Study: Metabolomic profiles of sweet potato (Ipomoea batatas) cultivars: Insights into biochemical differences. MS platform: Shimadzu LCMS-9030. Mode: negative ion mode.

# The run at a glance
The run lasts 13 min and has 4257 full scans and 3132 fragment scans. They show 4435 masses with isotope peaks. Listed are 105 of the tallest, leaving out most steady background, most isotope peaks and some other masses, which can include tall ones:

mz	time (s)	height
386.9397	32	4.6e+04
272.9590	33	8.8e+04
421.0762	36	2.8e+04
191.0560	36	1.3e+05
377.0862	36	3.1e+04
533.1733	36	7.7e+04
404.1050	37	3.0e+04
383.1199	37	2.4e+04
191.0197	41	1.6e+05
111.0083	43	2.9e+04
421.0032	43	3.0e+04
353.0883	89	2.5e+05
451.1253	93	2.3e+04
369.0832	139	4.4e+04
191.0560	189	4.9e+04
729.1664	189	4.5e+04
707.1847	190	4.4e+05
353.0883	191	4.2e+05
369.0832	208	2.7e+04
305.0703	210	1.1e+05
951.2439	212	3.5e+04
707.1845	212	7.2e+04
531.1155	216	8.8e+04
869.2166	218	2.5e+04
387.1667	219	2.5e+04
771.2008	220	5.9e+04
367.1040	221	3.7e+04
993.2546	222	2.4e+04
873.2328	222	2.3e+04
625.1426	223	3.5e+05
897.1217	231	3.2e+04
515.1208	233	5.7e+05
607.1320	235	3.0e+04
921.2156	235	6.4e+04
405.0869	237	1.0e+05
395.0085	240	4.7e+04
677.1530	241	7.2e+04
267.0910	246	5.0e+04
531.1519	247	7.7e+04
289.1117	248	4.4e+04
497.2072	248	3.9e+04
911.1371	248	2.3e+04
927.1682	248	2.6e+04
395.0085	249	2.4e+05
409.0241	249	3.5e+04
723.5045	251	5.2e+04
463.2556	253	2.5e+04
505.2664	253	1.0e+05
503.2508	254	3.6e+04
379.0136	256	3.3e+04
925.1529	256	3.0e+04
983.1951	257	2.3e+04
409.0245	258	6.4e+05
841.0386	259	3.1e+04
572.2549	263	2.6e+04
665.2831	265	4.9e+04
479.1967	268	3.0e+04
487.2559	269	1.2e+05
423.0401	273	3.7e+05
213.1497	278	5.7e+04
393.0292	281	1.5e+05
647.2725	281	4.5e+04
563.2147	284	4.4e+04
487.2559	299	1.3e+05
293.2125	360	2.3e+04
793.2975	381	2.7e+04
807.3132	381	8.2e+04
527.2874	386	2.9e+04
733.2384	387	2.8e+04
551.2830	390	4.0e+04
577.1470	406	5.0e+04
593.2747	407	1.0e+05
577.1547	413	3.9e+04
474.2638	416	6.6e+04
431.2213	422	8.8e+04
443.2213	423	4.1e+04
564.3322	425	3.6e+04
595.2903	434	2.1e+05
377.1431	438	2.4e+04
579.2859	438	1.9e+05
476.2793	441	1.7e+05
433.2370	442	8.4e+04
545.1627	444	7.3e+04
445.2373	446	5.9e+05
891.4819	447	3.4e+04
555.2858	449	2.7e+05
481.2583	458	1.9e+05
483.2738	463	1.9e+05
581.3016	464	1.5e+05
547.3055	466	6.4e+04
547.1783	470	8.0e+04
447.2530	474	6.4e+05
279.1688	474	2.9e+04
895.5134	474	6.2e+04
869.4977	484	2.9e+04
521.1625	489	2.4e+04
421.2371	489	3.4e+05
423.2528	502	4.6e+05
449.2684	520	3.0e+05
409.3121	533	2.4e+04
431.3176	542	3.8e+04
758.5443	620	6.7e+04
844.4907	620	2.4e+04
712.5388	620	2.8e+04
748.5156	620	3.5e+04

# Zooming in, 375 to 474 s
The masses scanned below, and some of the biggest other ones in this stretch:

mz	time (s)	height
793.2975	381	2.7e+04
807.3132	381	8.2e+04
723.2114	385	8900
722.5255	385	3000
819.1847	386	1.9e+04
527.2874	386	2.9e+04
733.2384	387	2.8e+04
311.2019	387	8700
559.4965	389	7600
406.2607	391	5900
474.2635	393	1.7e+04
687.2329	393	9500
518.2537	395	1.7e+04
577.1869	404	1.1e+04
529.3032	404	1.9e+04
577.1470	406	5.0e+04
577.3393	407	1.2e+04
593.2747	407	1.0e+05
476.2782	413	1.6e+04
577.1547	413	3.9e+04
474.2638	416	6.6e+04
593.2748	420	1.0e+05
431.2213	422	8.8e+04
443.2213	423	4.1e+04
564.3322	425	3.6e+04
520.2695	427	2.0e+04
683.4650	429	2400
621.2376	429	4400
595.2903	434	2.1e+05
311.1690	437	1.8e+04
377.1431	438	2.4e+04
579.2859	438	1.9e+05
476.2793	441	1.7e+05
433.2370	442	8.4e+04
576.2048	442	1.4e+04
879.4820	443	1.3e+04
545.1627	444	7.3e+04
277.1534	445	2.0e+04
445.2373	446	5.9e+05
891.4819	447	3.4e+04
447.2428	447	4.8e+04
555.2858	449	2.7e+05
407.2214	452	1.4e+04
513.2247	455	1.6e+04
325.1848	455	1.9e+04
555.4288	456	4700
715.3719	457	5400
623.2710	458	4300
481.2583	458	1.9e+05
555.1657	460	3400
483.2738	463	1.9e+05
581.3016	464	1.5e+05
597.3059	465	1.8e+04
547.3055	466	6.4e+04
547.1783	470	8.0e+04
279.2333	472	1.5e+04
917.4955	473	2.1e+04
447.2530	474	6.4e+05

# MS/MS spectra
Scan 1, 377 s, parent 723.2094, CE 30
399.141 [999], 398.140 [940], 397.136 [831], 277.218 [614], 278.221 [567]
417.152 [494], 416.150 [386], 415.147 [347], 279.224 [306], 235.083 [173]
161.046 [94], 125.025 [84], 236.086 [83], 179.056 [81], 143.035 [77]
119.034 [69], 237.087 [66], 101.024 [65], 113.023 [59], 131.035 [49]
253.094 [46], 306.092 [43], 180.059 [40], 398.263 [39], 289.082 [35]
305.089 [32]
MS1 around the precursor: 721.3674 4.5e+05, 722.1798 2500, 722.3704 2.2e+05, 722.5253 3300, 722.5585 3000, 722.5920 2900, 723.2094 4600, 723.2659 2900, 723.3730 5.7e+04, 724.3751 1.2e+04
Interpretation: Low-mass fragments fit 125.025 C6H5O3-, 101.024 C4H5O3-. The spectrum may be mixed.

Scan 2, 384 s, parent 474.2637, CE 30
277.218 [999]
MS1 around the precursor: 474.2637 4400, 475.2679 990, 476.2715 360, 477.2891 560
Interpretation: Likely the lipid LPE 18:3 (C23H42NO7P, [M-H]-). A better scan would help confirm this. (p = 0.78).
Assigned peaks:
  277.218 = C18H29O2-

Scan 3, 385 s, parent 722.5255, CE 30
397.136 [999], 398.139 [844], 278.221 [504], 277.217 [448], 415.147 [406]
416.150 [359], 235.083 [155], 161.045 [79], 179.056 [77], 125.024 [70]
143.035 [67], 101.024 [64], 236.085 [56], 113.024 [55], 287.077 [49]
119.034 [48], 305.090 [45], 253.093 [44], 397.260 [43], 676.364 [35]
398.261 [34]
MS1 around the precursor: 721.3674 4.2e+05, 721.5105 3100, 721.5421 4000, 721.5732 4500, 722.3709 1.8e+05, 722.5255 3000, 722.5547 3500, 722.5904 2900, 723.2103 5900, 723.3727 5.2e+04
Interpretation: Low-mass fragments fit 113.024 C5H5O3-, 101.024 C4H5O3-. The spectrum may be mixed.

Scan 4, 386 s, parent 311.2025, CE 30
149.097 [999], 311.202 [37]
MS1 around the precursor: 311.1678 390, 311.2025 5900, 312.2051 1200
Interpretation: C21H27O2-; most likely C21H28O2 as [M-H]-. No structure assigned. (p = 1.00). Class: Benzene and substituted derivatives.
Ranked candidates for C21H28O2 [M-H]-:
  2-[(3,5-diethyl-2-hydroxyphenyl)methyl]-4,6-diethylphenol, CCc1cc(CC)c(O)c(Cc2cc(CC)cc(CC)c2O)c1, p=0.13
  4-tert-butyl-2-[(5-tert-butyl-2-hydroxyphenyl)methyl]phenol, CC(C)(C)c1ccc(O)c(Cc2cc(C(C)(C)C)ccc2O)c1, p=0.06
  Cc1ccc(C(C)C)c(O)c1Cc1c(C)ccc(C(C)C)c1O, p=0.05
  none of these, p=0.76
Assigned peaks:
  149.097 = C10H13O-
  311.202 = precursor

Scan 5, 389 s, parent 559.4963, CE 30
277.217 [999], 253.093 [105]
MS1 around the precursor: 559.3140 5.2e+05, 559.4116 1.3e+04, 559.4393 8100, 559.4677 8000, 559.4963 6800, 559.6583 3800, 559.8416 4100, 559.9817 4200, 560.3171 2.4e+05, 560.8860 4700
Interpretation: Likely multiply charged ion. Another ion of the same compound would help confirm this. (p = 0.90) The spectrum may be mixed.

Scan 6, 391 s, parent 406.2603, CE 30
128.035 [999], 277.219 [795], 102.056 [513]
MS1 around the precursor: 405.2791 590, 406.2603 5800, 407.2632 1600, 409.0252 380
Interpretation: The ion is C23H36NO5-. (p = 1.00).
Assigned peaks:
  102.056 = C4H8NO2-
  128.035 = C5H6NO3-

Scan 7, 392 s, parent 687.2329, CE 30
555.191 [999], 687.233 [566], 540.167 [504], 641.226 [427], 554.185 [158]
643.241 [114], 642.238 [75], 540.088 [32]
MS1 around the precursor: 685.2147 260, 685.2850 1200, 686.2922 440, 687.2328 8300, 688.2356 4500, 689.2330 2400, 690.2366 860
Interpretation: Precursor loses CO2 to 643.241, CH2O2 to 641.226, C5H8O4 to 555.191.

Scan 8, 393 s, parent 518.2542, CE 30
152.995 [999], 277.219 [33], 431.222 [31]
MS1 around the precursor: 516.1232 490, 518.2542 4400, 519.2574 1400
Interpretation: Lipid LPS 18:3 (C24H42NO9P, [M-H]-); chains and positions are not fixed. (p = 0.96).
Assigned peaks:
  152.995 = C3H6O5P-

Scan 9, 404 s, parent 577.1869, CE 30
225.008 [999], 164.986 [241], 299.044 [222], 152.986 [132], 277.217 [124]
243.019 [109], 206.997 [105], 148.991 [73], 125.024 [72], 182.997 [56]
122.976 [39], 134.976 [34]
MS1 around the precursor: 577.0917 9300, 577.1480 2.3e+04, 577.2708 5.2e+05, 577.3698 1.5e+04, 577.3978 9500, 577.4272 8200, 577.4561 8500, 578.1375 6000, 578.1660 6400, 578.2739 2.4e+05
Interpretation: Formula candidates: C27H33N2O10S- 0.26. The spectrum may be mixed.

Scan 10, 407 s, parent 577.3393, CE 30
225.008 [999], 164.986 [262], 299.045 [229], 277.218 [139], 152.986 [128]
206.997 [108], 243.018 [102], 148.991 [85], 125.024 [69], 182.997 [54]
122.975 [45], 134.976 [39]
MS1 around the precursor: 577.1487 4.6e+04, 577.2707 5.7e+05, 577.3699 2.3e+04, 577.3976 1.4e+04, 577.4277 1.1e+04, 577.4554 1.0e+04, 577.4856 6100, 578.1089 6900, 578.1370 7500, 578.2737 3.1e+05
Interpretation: Likely multiply charged ion. Another ion of the same compound would help confirm this. (p = 0.90) The spectrum may be mixed.

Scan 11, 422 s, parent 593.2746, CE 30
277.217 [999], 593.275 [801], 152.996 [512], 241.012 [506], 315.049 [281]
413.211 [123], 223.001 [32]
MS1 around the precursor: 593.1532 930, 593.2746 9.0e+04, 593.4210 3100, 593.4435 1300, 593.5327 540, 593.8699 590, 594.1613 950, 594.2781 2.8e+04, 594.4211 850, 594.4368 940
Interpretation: LPI 18:3, C27H47O12P, [M-H]-; lysophosphatidylinositol by its class-specific fragments.
Assigned peaks:
  152.996 = C3H6O5P-
  241.012 = C6H10O8P-
  277.217 = C18H29O2-
  413.211 = C21H34O6P-
  593.275 = precursor

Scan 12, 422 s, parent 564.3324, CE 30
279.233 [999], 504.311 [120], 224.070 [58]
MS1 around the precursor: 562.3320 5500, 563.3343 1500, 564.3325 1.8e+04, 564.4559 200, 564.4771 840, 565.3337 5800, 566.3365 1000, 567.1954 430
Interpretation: Level 3: LPC 18:2 | C26H50NO7P | [M+HCOO]-. The chain is known only by its carbons and double bonds.
Assigned peaks:
  224.070 = C7H15NO5P-
  279.233 = C18H31O2-
  504.311 = C25H47NO7P- (loss of C2H4O2)

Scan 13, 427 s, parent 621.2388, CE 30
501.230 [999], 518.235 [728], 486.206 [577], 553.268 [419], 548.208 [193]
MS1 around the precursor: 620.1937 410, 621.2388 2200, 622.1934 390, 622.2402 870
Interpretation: Formula candidates: C38H35F2N2O2S- 0.35.

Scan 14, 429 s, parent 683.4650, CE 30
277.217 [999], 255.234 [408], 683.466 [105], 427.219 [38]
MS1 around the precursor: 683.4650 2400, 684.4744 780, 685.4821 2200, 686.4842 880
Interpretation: C38H68O8P-; most likely C38H69O8P as [M-H]-. No structure assigned. (p = 0.98).
Ranked candidates for C38H69O8P [M-H]-:
  CCCCCC=CCC=CCC=CCCCCC(=O)OC(COC(=O)CCCCCCCCCCCCCCC)COP(=O)(O)OC (in silico), p=0.10
  CCC=CCC=CCC=CCCCCCCCC(=O)OCC(COP(=O)(O)OC)OC(=O)CCCCCCCCCCCCCCC (in silico), p=0.07
  none of these, p=0.83
Assigned peaks:
  255.234 = C16H31O2-
  277.217 = C18H29O2-
  683.466 = precursor

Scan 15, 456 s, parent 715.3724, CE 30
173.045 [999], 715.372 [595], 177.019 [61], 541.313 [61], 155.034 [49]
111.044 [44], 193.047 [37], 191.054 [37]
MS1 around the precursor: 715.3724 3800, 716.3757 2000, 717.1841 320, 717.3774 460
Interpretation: Formula candidates: C40H51N4O8- 0.09.

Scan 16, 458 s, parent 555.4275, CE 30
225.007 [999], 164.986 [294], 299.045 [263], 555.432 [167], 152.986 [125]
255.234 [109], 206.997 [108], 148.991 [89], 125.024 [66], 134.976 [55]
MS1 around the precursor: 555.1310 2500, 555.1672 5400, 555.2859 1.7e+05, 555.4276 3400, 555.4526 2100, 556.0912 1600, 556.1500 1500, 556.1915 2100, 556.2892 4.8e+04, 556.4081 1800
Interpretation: Formula candidates: C26H60N4O6P- 0.32. The spectrum may be mixed.

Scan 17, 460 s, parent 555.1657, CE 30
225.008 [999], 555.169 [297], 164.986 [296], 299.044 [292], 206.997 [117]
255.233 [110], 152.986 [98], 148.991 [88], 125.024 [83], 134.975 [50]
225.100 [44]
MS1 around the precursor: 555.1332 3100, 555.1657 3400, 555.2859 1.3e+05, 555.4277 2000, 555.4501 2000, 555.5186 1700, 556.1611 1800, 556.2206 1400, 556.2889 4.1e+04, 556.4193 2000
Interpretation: Formula candidates: C24H31N2O11S- 0.36. The spectrum may be mixed.

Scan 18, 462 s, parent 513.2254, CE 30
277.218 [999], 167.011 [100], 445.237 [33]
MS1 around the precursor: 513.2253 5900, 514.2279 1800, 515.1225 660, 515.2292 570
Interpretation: C23H39NaO9P-; most likely C22H39O7P as [M-H+HCOONa]-. No structure assigned. (p = 0.88). Class: Glycerophospholipids. Another ion of the same compound would help confirm this.
Assigned peaks:
  277.218 = C18H29O2-

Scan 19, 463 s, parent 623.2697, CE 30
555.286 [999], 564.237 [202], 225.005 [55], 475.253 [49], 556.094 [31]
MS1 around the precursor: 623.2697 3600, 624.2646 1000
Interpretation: Tentative composition C26H48NaO13S-. Another ion of the same compound would help confirm this. (p = 0.86).
Assigned peaks:
  225.005 = C4H10NaO7S-
  555.286 = C25H47O11S- (loss of CHNaO2)

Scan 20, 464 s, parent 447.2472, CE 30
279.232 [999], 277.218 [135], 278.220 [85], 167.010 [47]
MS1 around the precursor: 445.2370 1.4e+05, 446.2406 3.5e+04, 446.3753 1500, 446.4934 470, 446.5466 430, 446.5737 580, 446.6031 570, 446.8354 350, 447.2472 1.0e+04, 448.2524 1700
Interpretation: Formula candidates: C19H35N4O8- 0.22.

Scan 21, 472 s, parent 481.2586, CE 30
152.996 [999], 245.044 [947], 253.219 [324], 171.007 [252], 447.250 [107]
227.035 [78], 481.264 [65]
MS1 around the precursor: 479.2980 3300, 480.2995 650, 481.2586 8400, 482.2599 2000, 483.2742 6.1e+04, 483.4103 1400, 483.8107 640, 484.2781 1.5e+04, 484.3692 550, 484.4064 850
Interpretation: The ion is C22H42O9P-.

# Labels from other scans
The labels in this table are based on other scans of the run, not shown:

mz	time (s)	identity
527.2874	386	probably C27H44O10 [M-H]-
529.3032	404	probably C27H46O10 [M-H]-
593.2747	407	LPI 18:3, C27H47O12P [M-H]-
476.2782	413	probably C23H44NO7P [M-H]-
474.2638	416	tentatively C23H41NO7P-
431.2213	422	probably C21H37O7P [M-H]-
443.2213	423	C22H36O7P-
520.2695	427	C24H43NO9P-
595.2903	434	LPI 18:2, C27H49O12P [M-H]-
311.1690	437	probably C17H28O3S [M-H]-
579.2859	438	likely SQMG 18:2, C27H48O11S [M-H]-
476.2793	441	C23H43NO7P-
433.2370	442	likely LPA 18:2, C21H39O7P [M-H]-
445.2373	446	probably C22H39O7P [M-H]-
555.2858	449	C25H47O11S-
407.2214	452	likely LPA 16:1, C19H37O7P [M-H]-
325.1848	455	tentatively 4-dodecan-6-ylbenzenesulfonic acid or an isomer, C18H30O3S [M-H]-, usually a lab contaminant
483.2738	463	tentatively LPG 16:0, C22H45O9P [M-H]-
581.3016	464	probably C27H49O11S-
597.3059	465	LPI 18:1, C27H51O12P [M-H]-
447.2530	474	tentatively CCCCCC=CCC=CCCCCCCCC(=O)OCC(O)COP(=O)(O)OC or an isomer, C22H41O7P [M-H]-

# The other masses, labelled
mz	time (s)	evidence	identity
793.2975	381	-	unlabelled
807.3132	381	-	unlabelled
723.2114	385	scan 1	unlabelled
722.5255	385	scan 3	unlabelled
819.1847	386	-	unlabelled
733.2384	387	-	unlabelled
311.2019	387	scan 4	probably C21H28O2 [M-H]-
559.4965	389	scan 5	probably a multiply charged ion
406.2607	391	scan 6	C23H36NO5-
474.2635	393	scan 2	likely LPE 18:3, C23H42NO7P [M-H]-
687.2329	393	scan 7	unlabelled
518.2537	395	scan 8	LPS 18:3, C24H42NO9P [M-H]-
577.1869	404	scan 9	unlabelled
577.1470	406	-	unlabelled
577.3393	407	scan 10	probably a multiply charged ion
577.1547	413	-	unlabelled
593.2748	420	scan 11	LPI 18:3, C27H47O12P [M-H]-
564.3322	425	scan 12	LPC 18:2, C26H50NO7P [M+HCOO]-
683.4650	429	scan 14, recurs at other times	probably C38H69O8P [M-H]- (perhaps background, or a peak's tail)
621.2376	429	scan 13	unlabelled
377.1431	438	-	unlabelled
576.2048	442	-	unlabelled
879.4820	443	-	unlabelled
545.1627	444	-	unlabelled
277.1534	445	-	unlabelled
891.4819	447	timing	probably [2M-H]- of the molecule that gives 445.2373 (C22H39O7P)
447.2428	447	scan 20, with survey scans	probably an isotope peak of 445.2373
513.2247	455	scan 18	probably C22H39O7P [M-H+HCOONa]-
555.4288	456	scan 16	unlabelled
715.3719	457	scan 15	unlabelled
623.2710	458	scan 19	tentatively C26H48NaO13S-
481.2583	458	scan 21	probably C22H42O9P-
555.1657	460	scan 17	unlabelled
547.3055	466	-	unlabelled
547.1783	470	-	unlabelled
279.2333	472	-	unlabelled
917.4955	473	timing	probably [2M+Na-2H]- of the molecule that gives 447.2530 (tentatively CCCCCC=CCC=CCCCCCCCC(=O)OCC(O)COP(=O)(O)OC or an isomer)

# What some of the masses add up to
- At 446 s, 2 masses probably come from one molecule, C22H39O7P: 445.2373 [M-H]- and 891.4819 [2M-H]-.
- At 474 s, 2 masses probably come from one molecule, tentatively CCCCCC=CCC=CCCCCCCCC(=O)OCC(O)COP(=O)(O)OC or an isomer (C22H41O7P): 447.2530 [M-H]- and 917.4955 [2M+Na-2H]-.